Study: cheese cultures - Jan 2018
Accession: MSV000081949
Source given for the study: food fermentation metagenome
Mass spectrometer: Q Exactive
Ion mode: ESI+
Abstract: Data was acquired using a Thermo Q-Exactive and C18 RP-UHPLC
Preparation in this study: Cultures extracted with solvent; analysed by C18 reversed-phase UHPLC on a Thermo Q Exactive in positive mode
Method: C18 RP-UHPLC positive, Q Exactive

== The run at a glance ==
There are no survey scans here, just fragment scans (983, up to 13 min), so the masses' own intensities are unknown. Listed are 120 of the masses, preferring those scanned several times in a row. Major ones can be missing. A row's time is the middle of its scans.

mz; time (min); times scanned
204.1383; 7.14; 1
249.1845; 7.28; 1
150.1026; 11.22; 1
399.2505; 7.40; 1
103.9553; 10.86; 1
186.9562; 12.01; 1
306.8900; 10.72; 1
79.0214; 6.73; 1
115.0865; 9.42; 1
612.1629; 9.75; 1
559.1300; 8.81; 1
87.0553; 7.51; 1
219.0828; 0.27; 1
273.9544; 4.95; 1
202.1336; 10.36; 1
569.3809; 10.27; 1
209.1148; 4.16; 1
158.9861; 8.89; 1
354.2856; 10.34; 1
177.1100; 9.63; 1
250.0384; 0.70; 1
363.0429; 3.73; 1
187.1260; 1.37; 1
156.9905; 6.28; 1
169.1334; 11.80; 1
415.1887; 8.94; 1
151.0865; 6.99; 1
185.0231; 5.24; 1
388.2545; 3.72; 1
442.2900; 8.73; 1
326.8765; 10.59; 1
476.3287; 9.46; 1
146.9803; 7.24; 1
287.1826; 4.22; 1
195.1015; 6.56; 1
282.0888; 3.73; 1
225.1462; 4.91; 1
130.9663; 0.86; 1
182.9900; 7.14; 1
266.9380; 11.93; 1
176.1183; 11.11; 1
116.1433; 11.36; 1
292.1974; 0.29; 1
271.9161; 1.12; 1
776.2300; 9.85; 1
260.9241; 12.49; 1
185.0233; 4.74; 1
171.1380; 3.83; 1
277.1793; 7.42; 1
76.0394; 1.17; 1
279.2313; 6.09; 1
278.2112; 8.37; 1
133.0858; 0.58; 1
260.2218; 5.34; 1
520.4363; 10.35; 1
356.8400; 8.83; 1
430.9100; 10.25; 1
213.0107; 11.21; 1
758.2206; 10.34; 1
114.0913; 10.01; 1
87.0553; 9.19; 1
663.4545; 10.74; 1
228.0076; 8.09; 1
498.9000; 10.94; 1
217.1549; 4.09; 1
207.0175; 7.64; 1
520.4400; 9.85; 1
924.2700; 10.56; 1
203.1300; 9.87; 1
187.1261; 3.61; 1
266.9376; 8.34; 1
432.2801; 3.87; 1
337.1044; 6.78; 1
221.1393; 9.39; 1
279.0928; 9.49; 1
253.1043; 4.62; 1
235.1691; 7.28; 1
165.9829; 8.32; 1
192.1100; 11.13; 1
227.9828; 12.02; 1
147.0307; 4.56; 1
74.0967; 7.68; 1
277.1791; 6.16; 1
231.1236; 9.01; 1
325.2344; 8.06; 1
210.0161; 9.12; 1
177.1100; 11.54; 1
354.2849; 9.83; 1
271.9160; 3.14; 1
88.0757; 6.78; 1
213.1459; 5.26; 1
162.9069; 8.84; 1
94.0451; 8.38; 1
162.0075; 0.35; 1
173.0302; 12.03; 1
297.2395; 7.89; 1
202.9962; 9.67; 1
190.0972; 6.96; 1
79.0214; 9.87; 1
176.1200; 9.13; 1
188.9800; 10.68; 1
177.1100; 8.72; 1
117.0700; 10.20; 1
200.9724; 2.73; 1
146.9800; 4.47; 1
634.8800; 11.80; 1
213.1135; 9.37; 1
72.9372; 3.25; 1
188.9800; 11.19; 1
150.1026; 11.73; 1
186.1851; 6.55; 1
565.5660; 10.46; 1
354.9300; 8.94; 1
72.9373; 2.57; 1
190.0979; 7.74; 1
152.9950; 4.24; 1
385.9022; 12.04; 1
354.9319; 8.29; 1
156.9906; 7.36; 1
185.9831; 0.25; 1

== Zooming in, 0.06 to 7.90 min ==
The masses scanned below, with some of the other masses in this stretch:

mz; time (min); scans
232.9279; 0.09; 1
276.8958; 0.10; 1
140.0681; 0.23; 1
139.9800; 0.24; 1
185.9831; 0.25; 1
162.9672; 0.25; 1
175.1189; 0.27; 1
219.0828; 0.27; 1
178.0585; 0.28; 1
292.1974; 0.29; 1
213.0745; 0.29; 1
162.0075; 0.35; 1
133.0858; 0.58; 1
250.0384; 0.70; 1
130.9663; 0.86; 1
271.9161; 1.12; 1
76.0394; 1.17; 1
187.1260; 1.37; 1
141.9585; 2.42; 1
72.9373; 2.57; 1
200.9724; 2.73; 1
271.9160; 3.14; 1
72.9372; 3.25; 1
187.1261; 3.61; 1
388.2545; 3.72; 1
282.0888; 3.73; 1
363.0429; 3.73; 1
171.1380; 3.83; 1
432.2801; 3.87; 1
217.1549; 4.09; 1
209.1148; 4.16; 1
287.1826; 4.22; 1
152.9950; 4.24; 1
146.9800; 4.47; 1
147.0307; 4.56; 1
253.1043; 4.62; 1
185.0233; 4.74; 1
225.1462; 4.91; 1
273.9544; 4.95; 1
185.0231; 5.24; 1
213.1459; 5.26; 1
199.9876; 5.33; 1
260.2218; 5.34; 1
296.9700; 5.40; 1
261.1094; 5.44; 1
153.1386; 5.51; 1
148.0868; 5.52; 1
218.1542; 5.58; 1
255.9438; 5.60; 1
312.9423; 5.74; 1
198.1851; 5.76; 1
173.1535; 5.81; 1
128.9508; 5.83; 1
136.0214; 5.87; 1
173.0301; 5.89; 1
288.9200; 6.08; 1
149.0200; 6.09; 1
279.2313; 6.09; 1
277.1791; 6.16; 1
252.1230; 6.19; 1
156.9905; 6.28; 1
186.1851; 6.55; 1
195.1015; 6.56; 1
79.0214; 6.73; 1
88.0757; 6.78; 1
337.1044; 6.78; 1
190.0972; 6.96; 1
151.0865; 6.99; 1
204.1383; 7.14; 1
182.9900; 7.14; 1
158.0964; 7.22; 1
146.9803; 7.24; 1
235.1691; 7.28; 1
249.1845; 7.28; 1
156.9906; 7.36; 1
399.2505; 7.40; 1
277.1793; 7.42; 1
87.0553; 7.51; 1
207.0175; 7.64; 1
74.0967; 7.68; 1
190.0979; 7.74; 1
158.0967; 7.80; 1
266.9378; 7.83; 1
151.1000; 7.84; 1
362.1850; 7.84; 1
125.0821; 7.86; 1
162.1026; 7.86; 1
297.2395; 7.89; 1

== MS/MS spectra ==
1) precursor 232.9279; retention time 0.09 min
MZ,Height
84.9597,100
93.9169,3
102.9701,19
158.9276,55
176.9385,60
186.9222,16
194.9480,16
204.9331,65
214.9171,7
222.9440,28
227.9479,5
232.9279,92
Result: Likely inorganic or metal-containing ion. (p = 0.80)

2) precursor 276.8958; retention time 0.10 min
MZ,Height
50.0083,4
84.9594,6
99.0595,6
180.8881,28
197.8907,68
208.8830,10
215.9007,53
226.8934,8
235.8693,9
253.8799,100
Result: Likely inorganic or metal-containing ion. (p = 0.80)

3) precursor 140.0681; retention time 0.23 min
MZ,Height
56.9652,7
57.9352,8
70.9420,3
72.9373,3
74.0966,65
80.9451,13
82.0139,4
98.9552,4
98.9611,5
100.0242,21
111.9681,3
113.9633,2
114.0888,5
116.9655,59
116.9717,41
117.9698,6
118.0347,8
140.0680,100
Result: Ion formula probably C5H11NNaO2+. This ion alone may not settle the call. Much of the strong signal is not assigned to this ion.

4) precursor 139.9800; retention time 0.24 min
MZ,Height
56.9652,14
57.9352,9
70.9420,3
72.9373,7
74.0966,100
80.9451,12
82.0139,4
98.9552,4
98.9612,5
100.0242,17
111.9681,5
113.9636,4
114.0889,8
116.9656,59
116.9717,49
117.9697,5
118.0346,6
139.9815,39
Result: Likely inorganic or metal-containing ion. (p = 0.80)

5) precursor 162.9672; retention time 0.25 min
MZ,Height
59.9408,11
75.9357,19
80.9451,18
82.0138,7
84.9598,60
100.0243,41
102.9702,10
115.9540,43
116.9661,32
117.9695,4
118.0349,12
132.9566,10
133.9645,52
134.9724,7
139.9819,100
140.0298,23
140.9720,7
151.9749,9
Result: Likely inorganic or metal-containing ion. (p = 0.80)

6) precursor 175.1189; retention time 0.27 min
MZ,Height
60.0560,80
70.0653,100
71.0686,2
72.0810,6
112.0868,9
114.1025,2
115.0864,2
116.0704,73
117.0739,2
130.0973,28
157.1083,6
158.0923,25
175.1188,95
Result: Putatively Arginine (C6H14N4O2, [M+H]+): N=C(N)NCCCC(N)C(=O)O.
Peak formulas, by exact mass: 175.1188: precursor | 158.0923: C6H12N3O2+ (NH3 lost) | 157.1083: C6H13N4O+ (H2O lost) | 130.0973: C5H12N3O+ (CH3NO lost) | 116.0704: C5H10NO2+ (*CCCC(N)C(=O)O) | 115.0864: C5H11N2O+ (CH4N2O lost) | 114.1025: C5H12N3+ (CH3NO2 lost) | 112.0868: C5H10N3+ (CH5NO2 lost) | 72.0810: C4H10N+ (C2H5N3O2 lost) | 70.0653: C4H8N+ (C2H7N3O2 lost)

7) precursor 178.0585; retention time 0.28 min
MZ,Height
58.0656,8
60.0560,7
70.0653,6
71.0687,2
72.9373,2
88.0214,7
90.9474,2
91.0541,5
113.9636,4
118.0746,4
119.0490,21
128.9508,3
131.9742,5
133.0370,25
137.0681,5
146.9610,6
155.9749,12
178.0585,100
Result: Composition C6H9N3NaO2+; not identified further. A better scan would help confirm this.

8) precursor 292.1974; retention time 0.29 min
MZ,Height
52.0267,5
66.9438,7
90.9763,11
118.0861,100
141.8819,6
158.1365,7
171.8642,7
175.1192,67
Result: No annotation.

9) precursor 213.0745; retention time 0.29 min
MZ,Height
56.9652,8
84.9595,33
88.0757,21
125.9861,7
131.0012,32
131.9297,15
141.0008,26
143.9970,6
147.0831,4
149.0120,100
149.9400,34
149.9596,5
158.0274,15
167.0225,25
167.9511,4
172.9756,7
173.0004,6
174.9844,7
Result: Appears at about the same time as scan 6, and together they fit one molecule, C6H14N4O2, as [M+H]+ there and [M+K]+ here. So this ion is probably C6H14KN4O2+.
Peak formulas, by exact mass: 167.0225: C5H8KN2O2+ (CH6N2 lost) | 149.0120: C5H6KN2O+ | 131.0012: C5H4KN2+ | 88.0757: C4H10NO+ (C2H4KN3O lost)

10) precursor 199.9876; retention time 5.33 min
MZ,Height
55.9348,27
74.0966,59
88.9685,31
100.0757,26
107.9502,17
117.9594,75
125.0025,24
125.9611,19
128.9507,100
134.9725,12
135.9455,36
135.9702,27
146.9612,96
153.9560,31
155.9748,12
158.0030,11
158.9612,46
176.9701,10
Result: Likely inorganic or metal-containing ion. (p = 0.80)

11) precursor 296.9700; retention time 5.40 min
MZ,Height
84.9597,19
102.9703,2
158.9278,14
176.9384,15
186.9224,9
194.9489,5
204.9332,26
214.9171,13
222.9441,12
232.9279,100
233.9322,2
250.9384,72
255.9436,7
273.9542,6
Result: Likely inorganic or metal-containing ion. (p = 0.80)

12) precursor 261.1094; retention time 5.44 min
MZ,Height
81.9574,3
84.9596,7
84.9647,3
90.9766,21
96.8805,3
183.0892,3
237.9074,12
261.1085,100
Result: Likely inorganic or metal-containing ion. A better scan would help confirm this. (p = 0.78)

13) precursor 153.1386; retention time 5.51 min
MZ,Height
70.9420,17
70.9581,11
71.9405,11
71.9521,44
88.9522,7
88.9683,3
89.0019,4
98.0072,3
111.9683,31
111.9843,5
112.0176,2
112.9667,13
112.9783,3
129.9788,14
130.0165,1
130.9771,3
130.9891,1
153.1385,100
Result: Composition C9H17N2+; not identified further. This ion alone may not settle the call. Much of the strong signal is not assigned to this ion.

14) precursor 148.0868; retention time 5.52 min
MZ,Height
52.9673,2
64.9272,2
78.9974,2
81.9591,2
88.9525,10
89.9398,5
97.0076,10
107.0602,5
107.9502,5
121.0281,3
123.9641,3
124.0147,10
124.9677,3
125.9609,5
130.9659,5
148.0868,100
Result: Ion formula probably C8H10N3+. The call may need more than this one scan.

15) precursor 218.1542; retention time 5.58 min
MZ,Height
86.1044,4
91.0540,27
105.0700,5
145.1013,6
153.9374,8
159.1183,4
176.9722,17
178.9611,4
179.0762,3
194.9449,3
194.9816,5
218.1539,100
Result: Ion formula probably C14H20NO+.

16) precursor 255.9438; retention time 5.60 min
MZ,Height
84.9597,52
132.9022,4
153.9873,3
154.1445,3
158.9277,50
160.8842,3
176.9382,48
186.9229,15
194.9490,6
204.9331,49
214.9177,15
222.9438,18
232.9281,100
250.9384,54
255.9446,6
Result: Likely inorganic or metal-containing ion. (p = 0.80)

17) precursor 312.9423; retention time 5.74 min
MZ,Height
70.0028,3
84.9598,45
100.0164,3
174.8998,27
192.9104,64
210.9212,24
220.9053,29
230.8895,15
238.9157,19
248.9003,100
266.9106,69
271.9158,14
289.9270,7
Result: Likely inorganic or metal-containing ion. (p = 0.80)

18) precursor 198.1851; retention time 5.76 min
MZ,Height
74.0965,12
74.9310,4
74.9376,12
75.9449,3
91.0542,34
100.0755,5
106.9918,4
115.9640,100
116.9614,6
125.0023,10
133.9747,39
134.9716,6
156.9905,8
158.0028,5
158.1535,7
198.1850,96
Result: Ion formula probably C12H24NO+. A better scan would help confirm this. Much of the strong signal is not assigned to this ion.

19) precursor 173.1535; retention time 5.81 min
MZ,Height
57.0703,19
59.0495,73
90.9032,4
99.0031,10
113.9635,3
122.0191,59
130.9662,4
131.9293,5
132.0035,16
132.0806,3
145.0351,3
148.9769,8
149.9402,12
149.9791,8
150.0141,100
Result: Composition C10H21O2+; not identified further. Much of the strong signal is not assigned to this ion.

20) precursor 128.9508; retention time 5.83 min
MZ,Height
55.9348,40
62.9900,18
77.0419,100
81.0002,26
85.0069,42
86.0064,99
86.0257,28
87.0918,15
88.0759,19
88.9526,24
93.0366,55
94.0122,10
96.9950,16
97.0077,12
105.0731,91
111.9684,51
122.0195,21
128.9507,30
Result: Ion formula probably C2H3Cl2O2+. The call may need more than this one scan. Much of the strong signal is not assigned to this ion.

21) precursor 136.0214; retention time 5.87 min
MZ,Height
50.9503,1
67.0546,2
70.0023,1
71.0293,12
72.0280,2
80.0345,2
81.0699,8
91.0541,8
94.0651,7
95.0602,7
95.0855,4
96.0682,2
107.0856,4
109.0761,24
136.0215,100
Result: No annotation.

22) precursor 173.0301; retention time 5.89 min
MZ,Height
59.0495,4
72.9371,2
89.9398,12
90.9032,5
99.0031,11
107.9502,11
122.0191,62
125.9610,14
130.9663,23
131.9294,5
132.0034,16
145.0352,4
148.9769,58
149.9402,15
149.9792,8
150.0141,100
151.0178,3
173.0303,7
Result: Likely inorganic or metal-containing ion. (p = 0.80)

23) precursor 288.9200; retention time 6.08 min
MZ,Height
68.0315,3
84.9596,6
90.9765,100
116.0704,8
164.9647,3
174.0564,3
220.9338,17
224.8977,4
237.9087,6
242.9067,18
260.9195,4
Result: Likely inorganic or metal-containing ion. A better scan would help confirm this. (p = 0.63)

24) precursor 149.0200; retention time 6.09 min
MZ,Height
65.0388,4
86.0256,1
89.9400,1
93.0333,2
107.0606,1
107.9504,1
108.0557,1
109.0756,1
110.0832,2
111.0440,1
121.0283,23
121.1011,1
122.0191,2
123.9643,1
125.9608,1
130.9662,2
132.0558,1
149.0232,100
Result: No confident match or formula.

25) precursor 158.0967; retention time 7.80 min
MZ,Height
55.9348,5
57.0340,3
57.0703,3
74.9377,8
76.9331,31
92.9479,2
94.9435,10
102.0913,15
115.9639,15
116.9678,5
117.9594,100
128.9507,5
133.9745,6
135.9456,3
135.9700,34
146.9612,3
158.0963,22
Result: Likely inorganic or metal-containing ion. (p = 0.80)

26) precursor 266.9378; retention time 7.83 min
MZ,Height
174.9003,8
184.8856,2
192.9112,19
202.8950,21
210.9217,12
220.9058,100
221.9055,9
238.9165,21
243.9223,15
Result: Likely inorganic or metal-containing ion. (p = 0.80)

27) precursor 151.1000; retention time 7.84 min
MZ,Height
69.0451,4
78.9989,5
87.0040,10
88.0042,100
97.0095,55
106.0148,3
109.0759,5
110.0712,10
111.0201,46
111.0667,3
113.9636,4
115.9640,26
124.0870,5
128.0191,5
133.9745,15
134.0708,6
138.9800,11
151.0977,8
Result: Not annotated.

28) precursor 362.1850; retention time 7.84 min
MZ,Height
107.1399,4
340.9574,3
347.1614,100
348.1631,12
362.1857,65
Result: Ion formula probably C22H24N3O2+. A better scan would help confirm this. (p = 0.79).
Peak formulas, by exact mass: 362.1857: precursor | 347.1614: C21H21N3O2+•

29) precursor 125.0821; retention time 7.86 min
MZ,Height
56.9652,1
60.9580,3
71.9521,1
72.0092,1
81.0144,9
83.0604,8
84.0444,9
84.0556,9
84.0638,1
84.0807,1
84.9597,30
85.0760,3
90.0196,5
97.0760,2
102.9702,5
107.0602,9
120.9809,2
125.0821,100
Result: No annotation.

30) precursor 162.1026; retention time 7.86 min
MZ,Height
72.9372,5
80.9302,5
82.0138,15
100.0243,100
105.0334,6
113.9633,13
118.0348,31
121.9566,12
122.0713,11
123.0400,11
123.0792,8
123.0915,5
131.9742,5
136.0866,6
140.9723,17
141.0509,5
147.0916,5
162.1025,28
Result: Ion formula probably C9H12N3+. The call may need more than this one scan. Much of the strong signal is not assigned to this ion.

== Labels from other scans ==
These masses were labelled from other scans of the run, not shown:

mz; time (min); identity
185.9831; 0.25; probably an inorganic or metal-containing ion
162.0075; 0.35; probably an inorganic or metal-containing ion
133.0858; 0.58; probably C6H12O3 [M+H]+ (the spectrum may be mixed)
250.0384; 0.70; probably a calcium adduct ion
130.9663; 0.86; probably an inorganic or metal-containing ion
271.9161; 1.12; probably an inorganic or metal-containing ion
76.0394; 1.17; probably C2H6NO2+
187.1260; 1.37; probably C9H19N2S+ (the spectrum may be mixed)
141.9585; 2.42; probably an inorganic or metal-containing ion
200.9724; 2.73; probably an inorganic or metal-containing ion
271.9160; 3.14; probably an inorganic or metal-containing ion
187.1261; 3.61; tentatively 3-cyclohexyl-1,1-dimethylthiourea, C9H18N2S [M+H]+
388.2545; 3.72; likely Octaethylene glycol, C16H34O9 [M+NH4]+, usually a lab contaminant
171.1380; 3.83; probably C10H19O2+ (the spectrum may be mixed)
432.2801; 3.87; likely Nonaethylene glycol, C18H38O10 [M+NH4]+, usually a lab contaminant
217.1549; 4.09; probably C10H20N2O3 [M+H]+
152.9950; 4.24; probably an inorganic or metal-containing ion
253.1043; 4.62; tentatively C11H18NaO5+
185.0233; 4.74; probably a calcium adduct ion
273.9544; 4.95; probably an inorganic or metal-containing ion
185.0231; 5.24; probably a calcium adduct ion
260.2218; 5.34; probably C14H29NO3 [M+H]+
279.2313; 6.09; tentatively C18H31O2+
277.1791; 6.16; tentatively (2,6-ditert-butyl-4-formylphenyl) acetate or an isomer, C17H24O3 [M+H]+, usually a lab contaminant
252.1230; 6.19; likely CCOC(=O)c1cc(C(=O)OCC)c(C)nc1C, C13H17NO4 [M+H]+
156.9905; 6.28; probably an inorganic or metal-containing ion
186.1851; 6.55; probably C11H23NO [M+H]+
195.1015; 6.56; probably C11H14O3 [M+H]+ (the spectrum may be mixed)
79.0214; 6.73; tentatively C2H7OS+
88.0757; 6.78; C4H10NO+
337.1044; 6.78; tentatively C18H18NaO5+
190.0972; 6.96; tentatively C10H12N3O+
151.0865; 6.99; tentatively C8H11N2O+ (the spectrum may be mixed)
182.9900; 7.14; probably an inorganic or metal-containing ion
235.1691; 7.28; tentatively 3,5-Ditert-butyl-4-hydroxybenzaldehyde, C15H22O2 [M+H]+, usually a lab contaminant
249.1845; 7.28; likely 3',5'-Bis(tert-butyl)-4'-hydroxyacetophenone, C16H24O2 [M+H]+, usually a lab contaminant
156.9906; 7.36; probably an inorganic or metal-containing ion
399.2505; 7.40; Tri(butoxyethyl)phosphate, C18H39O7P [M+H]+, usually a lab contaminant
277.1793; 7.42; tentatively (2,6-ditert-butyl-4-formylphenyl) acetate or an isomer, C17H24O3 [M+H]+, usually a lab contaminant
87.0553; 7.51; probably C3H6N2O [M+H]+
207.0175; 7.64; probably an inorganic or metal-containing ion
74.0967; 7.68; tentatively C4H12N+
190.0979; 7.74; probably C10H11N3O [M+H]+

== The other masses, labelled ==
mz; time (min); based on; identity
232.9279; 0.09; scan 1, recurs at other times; probably an inorganic or metal-containing ion (perhaps background, or a peak's tail)
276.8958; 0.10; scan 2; probably an inorganic or metal-containing ion
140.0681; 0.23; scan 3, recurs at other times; tentatively C5H11NNaO2+ (the spectrum may be mixed) (perhaps background, or a peak's tail)
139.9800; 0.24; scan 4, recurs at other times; probably an inorganic or metal-containing ion (perhaps background, or a peak's tail)
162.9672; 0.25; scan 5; probably an inorganic or metal-containing ion
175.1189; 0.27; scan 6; putatively Arginine, C6H14N4O2 [M+H]+
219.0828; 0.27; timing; probably [M+2Na-H]+ of the molecule that gives 175.1189 (putatively Arginine)
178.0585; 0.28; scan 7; probably C6H9N3NaO2+
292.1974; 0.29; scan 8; unlabelled
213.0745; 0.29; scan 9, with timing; probably [M+K]+ of the molecule that gives 175.1189 (putatively Arginine)
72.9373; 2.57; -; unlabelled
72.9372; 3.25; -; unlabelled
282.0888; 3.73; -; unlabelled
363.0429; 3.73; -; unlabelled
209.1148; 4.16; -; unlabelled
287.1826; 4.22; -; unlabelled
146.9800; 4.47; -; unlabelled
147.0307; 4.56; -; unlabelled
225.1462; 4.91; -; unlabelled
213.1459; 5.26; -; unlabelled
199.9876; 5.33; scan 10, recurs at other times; probably an inorganic or metal-containing ion (perhaps background, or a peak's tail)
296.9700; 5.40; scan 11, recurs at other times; probably an inorganic or metal-containing ion (perhaps background, or a peak's tail)
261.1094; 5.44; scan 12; probably an inorganic or metal-containing ion
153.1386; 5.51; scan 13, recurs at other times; probably C9H17N2+ (the spectrum may be mixed) (perhaps background, or a peak's tail)
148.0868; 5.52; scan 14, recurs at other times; tentatively C8H10N3+ (perhaps background, or a peak's tail)
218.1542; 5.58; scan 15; tentatively C14H20NO+
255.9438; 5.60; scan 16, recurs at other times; probably an inorganic or metal-containing ion (perhaps background, or a peak's tail)
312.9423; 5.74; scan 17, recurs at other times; probably an inorganic or metal-containing ion (perhaps background, or a peak's tail)
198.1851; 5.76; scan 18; tentatively C12H24NO+ (the spectrum may be mixed)
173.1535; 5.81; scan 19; probably C10H21O2+ (the spectrum may be mixed)
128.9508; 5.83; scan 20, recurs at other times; tentatively C2H3Cl2O2+ (the spectrum may be mixed) (perhaps background, or a peak's tail)
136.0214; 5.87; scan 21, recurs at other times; unlabelled (perhaps background, or a peak's tail)
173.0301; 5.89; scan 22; probably an inorganic or metal-containing ion
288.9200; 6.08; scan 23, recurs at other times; probably an inorganic or metal-containing ion (perhaps background, or a peak's tail)
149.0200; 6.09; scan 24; unlabelled
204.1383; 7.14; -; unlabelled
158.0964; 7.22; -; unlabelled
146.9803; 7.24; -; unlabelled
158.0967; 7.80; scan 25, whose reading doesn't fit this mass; unlabelled
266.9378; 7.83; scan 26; probably an inorganic or metal-containing ion
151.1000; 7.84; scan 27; unlabelled
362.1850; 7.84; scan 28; tentatively C22H24N3O2+
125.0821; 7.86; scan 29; unlabelled
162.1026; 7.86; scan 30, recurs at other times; tentatively C9H12N3+ (the spectrum may be mixed) (perhaps background, or a peak's tail)
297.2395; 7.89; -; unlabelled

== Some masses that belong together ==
- At 0.27 min, 3 masses probably come from one molecule, putatively Arginine (C6H14N4O2): 175.1189 [M+H]+, 213.0745 [M+K]+ and 219.0828 [M+2Na-H]+.